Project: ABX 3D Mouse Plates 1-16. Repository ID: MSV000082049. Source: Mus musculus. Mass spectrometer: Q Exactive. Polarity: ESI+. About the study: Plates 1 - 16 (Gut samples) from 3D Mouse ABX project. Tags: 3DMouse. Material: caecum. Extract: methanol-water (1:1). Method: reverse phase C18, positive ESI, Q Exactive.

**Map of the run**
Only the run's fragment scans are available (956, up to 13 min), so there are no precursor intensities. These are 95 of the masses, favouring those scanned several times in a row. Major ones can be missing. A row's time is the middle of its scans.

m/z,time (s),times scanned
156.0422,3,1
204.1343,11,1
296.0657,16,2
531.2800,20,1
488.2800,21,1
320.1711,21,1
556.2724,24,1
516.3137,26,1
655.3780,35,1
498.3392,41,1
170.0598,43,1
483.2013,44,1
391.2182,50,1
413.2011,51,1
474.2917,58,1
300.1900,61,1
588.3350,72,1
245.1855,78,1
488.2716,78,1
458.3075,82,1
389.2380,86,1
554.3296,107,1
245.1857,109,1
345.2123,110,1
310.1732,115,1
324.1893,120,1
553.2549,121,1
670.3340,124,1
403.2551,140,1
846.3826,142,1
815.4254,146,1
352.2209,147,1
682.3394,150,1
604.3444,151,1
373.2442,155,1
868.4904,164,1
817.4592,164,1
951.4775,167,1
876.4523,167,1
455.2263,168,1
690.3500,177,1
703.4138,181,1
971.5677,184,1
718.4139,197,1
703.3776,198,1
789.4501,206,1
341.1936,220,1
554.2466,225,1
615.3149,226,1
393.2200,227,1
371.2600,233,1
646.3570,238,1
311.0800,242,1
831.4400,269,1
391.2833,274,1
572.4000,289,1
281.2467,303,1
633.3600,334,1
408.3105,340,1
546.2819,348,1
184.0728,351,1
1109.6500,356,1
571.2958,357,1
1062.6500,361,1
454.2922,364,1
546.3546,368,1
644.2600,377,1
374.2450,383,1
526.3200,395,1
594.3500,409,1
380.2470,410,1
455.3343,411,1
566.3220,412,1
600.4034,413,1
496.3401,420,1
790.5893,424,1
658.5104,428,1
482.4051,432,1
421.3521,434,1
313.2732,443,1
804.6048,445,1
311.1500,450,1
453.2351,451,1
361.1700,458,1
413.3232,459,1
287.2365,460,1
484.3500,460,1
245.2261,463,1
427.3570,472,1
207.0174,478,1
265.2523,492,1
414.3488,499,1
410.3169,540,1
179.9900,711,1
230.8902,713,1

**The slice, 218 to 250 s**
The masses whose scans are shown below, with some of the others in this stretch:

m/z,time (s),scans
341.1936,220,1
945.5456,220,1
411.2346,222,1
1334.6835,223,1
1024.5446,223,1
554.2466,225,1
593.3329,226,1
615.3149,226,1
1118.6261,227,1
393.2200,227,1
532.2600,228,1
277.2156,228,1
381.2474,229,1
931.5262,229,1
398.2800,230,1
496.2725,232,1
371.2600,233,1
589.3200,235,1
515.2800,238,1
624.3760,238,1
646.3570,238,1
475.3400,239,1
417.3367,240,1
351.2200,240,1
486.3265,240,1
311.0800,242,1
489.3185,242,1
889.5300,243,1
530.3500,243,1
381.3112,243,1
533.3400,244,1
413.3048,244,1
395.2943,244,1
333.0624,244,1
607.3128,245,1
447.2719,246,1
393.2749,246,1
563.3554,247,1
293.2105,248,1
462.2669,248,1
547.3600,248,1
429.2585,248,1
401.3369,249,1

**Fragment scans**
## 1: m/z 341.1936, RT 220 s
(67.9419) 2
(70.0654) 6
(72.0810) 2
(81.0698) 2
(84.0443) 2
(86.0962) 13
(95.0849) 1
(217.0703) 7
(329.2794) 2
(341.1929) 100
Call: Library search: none. No formula scored well. By mass alone: 95.0849 C7H11+, 86.0962 C5H12N+, 84.0443 C4H6NO+, 81.0698 C6H9+, 72.0810 C4H10N+, 70.0654 C4H8N+.

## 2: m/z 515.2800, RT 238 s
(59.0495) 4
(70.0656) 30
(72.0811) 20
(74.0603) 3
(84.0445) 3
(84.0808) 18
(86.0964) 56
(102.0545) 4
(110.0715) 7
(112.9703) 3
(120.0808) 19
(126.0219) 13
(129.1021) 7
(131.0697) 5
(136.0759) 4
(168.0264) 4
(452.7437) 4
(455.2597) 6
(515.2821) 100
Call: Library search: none. Formula candidates: C21H43N2O12+, score 0.35. Precursor loses C2H4O2 to 455.2597. By mass alone: 136.0759 C8H10NO+, 120.0808 C8H10N+, 110.0715 C5H8N3+, 102.0545 C4H8NO2+, 86.0964 C5H12N+, 84.0808 C5H10N+, 84.0445 C4H6NO+, 74.0603 C3H8NO+, 72.0811 C4H10N+, 70.0656 C4H8N+, 59.0495 C3H7O+.

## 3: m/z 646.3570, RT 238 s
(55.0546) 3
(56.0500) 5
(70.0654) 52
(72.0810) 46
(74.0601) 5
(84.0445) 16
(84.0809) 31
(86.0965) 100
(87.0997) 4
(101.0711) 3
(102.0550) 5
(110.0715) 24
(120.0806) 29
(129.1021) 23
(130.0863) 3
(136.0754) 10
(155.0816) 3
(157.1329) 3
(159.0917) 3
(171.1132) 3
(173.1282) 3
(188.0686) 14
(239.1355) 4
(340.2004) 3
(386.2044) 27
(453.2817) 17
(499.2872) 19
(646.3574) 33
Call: Ion C34H49N5NaO6+, likely [M+Na]+ of C34H49N5O6; structure open. Class: Carboxylic acids and derivatives. This ion alone may not settle the call.
Assigned peaks: 646.3574 = C34H49N5NaO6+ precursor; 499.2872 = C25H40N4NaO5+; 239.1355 = C7H19N4O5+; 188.0686 = C9H11NNaO2+; 136.0754 = C8H10NO+; 120.0806 = C8H10N+; 110.0715 = C5H8N3+; 102.0550 = C4H8NO2+; 86.0965 = C5H12N+; 84.0809 = C5H10N+; 84.0445 = C4H6NO+; 74.0601 = C3H8NO+; 72.0810 = C4H10N+; 70.0654 = C4H8N+; 56.0500 = C3H6N+

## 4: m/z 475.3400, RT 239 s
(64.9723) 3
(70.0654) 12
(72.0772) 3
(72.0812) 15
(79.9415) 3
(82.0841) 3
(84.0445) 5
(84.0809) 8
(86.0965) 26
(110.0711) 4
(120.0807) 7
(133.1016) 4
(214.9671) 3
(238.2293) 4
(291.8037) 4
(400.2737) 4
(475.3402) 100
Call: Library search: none. No formula scored well. By mass alone: 133.1016 C10H13+, 120.0807 C8H10N+, 110.0711 C5H8N3+, 86.0965 C5H12N+, 84.0809 C5H10N+, 84.0445 C4H6NO+, 72.0812 C4H10N+, 70.0654 C4H8N+.

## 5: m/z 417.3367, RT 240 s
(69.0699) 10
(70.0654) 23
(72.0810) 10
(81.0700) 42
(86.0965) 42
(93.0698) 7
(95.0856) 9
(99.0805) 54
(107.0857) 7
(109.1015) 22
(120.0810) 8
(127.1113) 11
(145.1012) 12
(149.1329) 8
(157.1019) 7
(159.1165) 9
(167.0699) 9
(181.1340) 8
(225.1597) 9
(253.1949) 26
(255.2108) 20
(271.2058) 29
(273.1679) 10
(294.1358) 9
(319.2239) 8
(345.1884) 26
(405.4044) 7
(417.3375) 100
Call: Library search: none. No formula scored well. By mass alone: 159.1165 C12H15+, 149.1329 C11H17+, 145.1012 C11H13+, 120.0810 C8H10N+, 109.1015 C8H13+, 107.0857 C8H11+, 99.0805 C6H11O+, 95.0856 C7H11+, 93.0698 C7H9+, 86.0965 C5H12N+, 81.0700 C6H9+, 72.0810 C4H10N+, 70.0654 C4H8N+, 69.0699 C5H9+.

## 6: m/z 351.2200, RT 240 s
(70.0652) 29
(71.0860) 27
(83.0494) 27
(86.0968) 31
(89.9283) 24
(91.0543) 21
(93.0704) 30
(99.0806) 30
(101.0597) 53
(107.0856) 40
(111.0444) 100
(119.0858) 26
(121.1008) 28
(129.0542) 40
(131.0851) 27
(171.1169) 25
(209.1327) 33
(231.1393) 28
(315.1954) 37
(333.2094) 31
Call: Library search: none. No formula scored well. Precursor loses H2O to 333.2094. By mass alone: 171.1169 C13H15+, 131.0851 C10H11+, 121.1008 C9H13+, 119.0858 C9H11+, 111.0444 C6H7O2+, 107.0856 C8H11+, 101.0597 C5H9O2+, 99.0806 C6H11O+, 93.0704 C7H9+, 91.0543 C7H7+, 86.0968 C5H12N+, 83.0494 C5H7O+, 71.0860 C5H11+, 70.0652 C4H8N+.

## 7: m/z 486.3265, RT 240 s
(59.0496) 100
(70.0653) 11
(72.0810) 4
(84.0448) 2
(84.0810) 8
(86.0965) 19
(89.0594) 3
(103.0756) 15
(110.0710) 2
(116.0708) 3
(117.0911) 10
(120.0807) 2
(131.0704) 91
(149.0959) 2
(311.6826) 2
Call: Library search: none. Formula candidates: C22H48NO10+, score 0.77. Assuming C22H48NO10+: assigned product ions: 131.0704 C6H11O3+, 117.0911 C6H13O2+, 103.0756 C5H11O2+, 59.0496 C3H7O+.

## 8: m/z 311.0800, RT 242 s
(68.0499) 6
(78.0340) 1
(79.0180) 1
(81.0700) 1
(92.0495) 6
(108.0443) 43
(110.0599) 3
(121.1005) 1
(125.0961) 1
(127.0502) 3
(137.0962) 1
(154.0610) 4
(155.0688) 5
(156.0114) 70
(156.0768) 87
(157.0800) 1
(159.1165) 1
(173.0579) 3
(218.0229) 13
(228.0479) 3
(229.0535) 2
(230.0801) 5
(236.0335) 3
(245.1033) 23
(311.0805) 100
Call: Putatively Sulfadimethoxine (C12H14N4O4S, [M+H]+): COc1cc(NS(=O)(=O)c2ccc(N)cc2)nc(OC)n1.
Assigned peaks: 311.0805 = C12H15N4O4S+ precursor; 245.1033 = C12H13N4O2+ (H2O2S lost); 218.0229 = C6H8N3O4S+ (*S(=O)(=O)Nc1cc(OC)nc(OC)n1); 156.0768 = C6H10N3O2+ (*Nc1cc(OC)nc(OC)n1); 156.0114 = C6H6NO2S+ (*S(=O)(=O)c1ccc(N)cc1); 154.0610 = C6H8N3O2+ (*Nc1cc(OC)nc(OC)n1); 127.0502 = C5H7N2O2+; 110.0599 = C6H8NO+; 108.0443 = C6H6NO+; 92.0495 = C6H6N+ (*c1ccc(N)cc1)

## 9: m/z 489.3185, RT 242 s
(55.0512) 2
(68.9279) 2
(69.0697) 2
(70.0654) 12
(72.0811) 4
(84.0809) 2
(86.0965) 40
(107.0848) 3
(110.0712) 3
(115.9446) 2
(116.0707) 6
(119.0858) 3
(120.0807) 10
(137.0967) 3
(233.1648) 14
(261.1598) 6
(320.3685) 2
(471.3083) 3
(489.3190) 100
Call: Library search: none. Formula candidates: C25H41N6O4+, score 0.23; C24H45N2O8+, score 0.09. By mass alone: 137.0967 C9H13O+, 120.0807 C8H10N+, 119.0858 C9H11+, 116.0707 C5H10NO2+, 110.0712 C5H8N3+, 86.0965 C5H12N+, 84.0809 C5H10N+, 72.0811 C4H10N+, 70.0654 C4H8N+, 69.0697 C5H9+.

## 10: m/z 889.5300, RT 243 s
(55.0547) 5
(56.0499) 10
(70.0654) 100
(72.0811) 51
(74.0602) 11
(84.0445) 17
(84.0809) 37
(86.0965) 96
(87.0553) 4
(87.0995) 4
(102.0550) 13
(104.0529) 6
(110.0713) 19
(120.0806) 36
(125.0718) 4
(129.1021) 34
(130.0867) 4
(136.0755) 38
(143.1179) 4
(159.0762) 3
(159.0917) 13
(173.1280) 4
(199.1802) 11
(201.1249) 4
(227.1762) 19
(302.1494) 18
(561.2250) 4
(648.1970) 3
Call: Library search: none. No formula scored well. By mass alone: 159.0917 C10H11N2+, 136.0755 C8H10NO+, 120.0806 C8H10N+, 110.0713 C5H8N3+, 102.0550 C4H8NO2+, 86.0965 C5H12N+, 84.0809 C5H10N+, 84.0445 C4H6NO+, 74.0602 C3H8NO+, 72.0811 C4H10N+, 70.0654 C4H8N+, 56.0499 C3H6N+, 55.0547 C4H7+.

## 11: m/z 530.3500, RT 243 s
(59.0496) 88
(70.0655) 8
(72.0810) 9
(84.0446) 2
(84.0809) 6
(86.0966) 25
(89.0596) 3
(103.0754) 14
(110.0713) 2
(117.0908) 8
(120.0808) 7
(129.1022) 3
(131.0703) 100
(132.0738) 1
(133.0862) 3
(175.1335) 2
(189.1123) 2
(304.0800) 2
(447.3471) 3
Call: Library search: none. Formula candidates: C28H52NO6S+, score 0.87. The first would be C28H51NO6S as [M+H]+. Assuming C28H52NO6S+: fragment formulas: 131.0703 C6H11O3+, 120.0808 C8H10N+, 117.0908 C6H13O2+, 103.0754 C5H11O2+, 86.0966 C5H12N+, 84.0809 C5H10N+, 72.0810 C4H10N+, 70.0655 C4H8N+, 59.0496 C3H7O+.

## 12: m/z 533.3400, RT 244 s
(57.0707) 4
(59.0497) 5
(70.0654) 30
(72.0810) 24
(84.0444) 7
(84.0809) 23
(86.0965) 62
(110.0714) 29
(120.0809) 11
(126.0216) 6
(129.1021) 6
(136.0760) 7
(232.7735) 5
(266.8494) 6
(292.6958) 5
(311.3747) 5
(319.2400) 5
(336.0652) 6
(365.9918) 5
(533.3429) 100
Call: Ion formula probably C22H45N8O7+. This ion alone may not settle the call.
Assigned peaks: 533.3429 = C22H45N8O7+ precursor; 136.0760 = C8H10NO+; 120.0809 = C8H10N+; 110.0714 = C5H8N3+; 86.0965 = C5H12N+; 84.0809 = C5H10N+; 84.0444 = C4H6NO+; 72.0810 = C4H10N+; 70.0654 = C4H8N+; 59.0497 = C3H7O+; 57.0707 = C4H9+

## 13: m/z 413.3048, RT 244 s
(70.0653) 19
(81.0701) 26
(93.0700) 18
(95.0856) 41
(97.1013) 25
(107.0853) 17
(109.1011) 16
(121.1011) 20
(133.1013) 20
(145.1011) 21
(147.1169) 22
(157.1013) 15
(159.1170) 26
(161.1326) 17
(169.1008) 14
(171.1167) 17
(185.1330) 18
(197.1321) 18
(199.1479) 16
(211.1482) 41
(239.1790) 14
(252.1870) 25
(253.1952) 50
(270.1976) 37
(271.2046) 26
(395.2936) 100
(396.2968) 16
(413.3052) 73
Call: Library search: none. No formula scored well. Precursor loses H2O to 395.2936. By mass alone: 171.1167 C13H15+, 169.1008 C13H13+, 161.1326 C12H17+, 159.1170 C12H15+, 157.1013 C12H13+, 147.1169 C11H15+, 145.1011 C11H13+, 133.1013 C10H13+, 121.1011 C9H13+, 109.1011 C8H13+, 107.0853 C8H11+, 97.1013 C7H13+, 95.0856 C7H11+, 93.0700 C7H9+, 81.0701 C6H9+, 70.0653 C4H8N+.

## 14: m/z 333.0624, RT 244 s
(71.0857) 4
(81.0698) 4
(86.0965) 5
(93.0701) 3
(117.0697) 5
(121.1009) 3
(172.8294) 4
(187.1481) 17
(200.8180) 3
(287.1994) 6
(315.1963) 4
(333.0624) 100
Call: Elutes with scan 8, and the two masses fit one molecule, C12H14N4O4S, as [M+H]+ there and [M+Na]+ here. The ion is then C12H14N4NaO4S+.

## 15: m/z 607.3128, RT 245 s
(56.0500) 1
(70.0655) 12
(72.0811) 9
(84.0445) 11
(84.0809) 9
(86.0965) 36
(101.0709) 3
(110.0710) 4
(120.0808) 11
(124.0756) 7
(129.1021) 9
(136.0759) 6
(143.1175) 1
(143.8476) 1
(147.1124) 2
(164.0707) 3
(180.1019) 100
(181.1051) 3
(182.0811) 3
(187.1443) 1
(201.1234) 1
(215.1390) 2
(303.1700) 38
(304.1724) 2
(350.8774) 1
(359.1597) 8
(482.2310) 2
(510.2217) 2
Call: Ion C33H43N4O7+, likely [M+H]+ of C33H42N4O7; structure open. Class: Tetrapyrroles and derivatives. A better scan would help confirm this.
Assigned peaks: 359.1597 = C19H23N2O5+; 303.1700 = C17H23N2O3+; 180.1019 = C10H14NO2+; 136.0759 = C8H10NO+; 124.0756 = C7H10NO+; 120.0808 = C8H10N+; 110.0710 = C5H8N3+; 86.0965 = C5H12N+; 84.0809 = C5H10N+; 84.0445 = C4H6NO+; 72.0811 = C4H10N+; 70.0655 = C4H8N+

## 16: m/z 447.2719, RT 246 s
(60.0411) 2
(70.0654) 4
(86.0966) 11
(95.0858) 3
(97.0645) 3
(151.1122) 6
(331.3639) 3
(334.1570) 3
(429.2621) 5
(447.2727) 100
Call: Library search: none. No formula scored well. Precursor loses H2O to 429.2621. By mass alone: 151.1122 C10H15O+, 97.0645 C6H9O+, 95.0858 C7H11+, 86.0966 C5H12N+, 70.0654 C4H8N+.

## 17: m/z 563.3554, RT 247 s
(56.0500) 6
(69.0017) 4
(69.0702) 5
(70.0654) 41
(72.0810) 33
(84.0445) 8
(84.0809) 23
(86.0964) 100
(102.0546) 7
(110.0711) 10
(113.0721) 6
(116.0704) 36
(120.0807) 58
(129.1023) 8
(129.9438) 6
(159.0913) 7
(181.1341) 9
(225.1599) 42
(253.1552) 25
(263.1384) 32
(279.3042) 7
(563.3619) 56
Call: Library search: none. No formula scored well. By mass alone: 159.0913 C10H11N2+, 120.0807 C8H10N+, 116.0704 C5H10NO2+, 110.0711 C5H8N3+, 102.0546 C4H8NO2+, 86.0964 C5H12N+, 84.0809 C5H10N+, 84.0445 C4H6NO+, 72.0810 C4H10N+, 70.0654 C4H8N+, 69.0702 C5H9+, 56.0500 C3H6N+.

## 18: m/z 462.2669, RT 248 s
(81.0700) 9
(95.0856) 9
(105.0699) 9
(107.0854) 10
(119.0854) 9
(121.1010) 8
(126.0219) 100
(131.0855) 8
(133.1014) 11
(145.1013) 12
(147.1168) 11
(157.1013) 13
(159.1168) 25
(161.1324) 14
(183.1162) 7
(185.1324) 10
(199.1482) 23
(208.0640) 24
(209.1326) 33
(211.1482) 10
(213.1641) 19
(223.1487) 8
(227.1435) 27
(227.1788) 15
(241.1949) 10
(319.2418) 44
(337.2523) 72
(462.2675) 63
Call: Ion formula probably C26H40NO4S+.
Assigned peaks: 462.2675 = C26H40NO4S+ precursor; 337.2523 = C24H33O+; 319.2418 = C24H31+; 241.1949 = C18H25+; 227.1788 = C17H23+; 227.1435 = C16H19O+; 223.1487 = C17H19+; 213.1641 = C16H21+; 211.1482 = C16H19+; 209.1326 = C16H17+; 208.0640 = C7H14NO4S+; 199.1482 = C15H19+; 185.1324 = C14H17+; 183.1162 = C14H15+; 161.1324 = C12H17+; 159.1168 = C12H15+; 157.1013 = C12H13+; 147.1168 = C11H15+; 145.1013 = C11H13+; 133.1014 = C10H13+; 131.0855 = C10H11+; 126.0219 = C2H8NO3S+; 121.1010 = C9H13+; 119.0854 = C9H11+; 107.0854 = C8H11+; 105.0699 = C8H9+; 95.0856 = C7H11+; 81.0700 = C6H9+

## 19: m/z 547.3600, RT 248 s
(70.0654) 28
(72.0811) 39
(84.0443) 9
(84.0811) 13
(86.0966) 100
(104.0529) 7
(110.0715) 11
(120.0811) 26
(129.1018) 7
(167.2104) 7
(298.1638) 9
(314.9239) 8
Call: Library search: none. Formula candidates: C28H47N6O5+, score 0.17. By mass alone: 120.0811 C8H10N+, 110.0715 C5H8N3+, 86.0966 C5H12N+, 84.0811 C5H10N+, 84.0443 C4H6NO+, 72.0811 C4H10N+, 70.0654 C4H8N+.

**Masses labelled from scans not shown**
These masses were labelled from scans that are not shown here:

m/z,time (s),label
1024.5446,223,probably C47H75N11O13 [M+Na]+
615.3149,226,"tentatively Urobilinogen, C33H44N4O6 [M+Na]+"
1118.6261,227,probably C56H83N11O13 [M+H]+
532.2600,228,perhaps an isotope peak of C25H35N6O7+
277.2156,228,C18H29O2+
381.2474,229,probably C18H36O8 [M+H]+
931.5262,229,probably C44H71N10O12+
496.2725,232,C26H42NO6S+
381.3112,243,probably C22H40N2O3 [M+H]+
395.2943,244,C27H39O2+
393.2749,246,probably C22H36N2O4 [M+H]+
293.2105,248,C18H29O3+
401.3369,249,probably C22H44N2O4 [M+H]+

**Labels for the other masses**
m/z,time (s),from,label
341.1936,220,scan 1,unlabelled
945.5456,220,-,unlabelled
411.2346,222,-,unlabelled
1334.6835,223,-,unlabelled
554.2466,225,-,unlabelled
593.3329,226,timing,probably [M+H]+ of the molecule that gives 615.3149 (tentatively Urobilinogen)
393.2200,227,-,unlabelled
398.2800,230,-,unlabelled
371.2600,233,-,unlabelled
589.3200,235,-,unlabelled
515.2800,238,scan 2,unlabelled
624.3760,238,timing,probably [M+H]+ of the molecule that gives 646.3570 (C34H49N5O6)
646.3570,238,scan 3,probably C34H49N5O6 [M+Na]+
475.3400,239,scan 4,unlabelled
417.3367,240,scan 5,unlabelled
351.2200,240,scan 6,unlabelled
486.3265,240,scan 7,unlabelled
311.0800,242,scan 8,"putatively Sulfadimethoxine, C12H14N4O4S [M+H]+, often an added standard"
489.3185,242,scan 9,unlabelled
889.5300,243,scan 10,unlabelled
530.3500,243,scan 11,unlabelled
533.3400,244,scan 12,tentatively C22H45N8O7+
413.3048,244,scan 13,unlabelled
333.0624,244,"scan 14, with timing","probably [M+Na]+ of the molecule that gives 311.0800 (putatively Sulfadimethoxine), often an added standard"
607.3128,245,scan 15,probably C33H42N4O7 [M+H]+
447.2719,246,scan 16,unlabelled
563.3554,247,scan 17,unlabelled
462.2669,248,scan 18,tentatively C26H40NO4S+
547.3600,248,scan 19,unlabelled
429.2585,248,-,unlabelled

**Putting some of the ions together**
- At 226 s, 2 masses probably come from one molecule, tentatively Urobilinogen (C33H44N4O6): 615.3149 [M+Na]+ and 593.3329 [M+H]+.
- At 238 s, 2 masses probably come from one molecule, C34H49N5O6: 646.3570 [M+Na]+ and 624.3760 [M+H]+.
- At 242 s, 2 masses probably come from one molecule, putatively Sulfadimethoxine (C12H14N4O4S), often an added standard: 311.0800 [M+H]+ and 333.0624 [M+Na]+.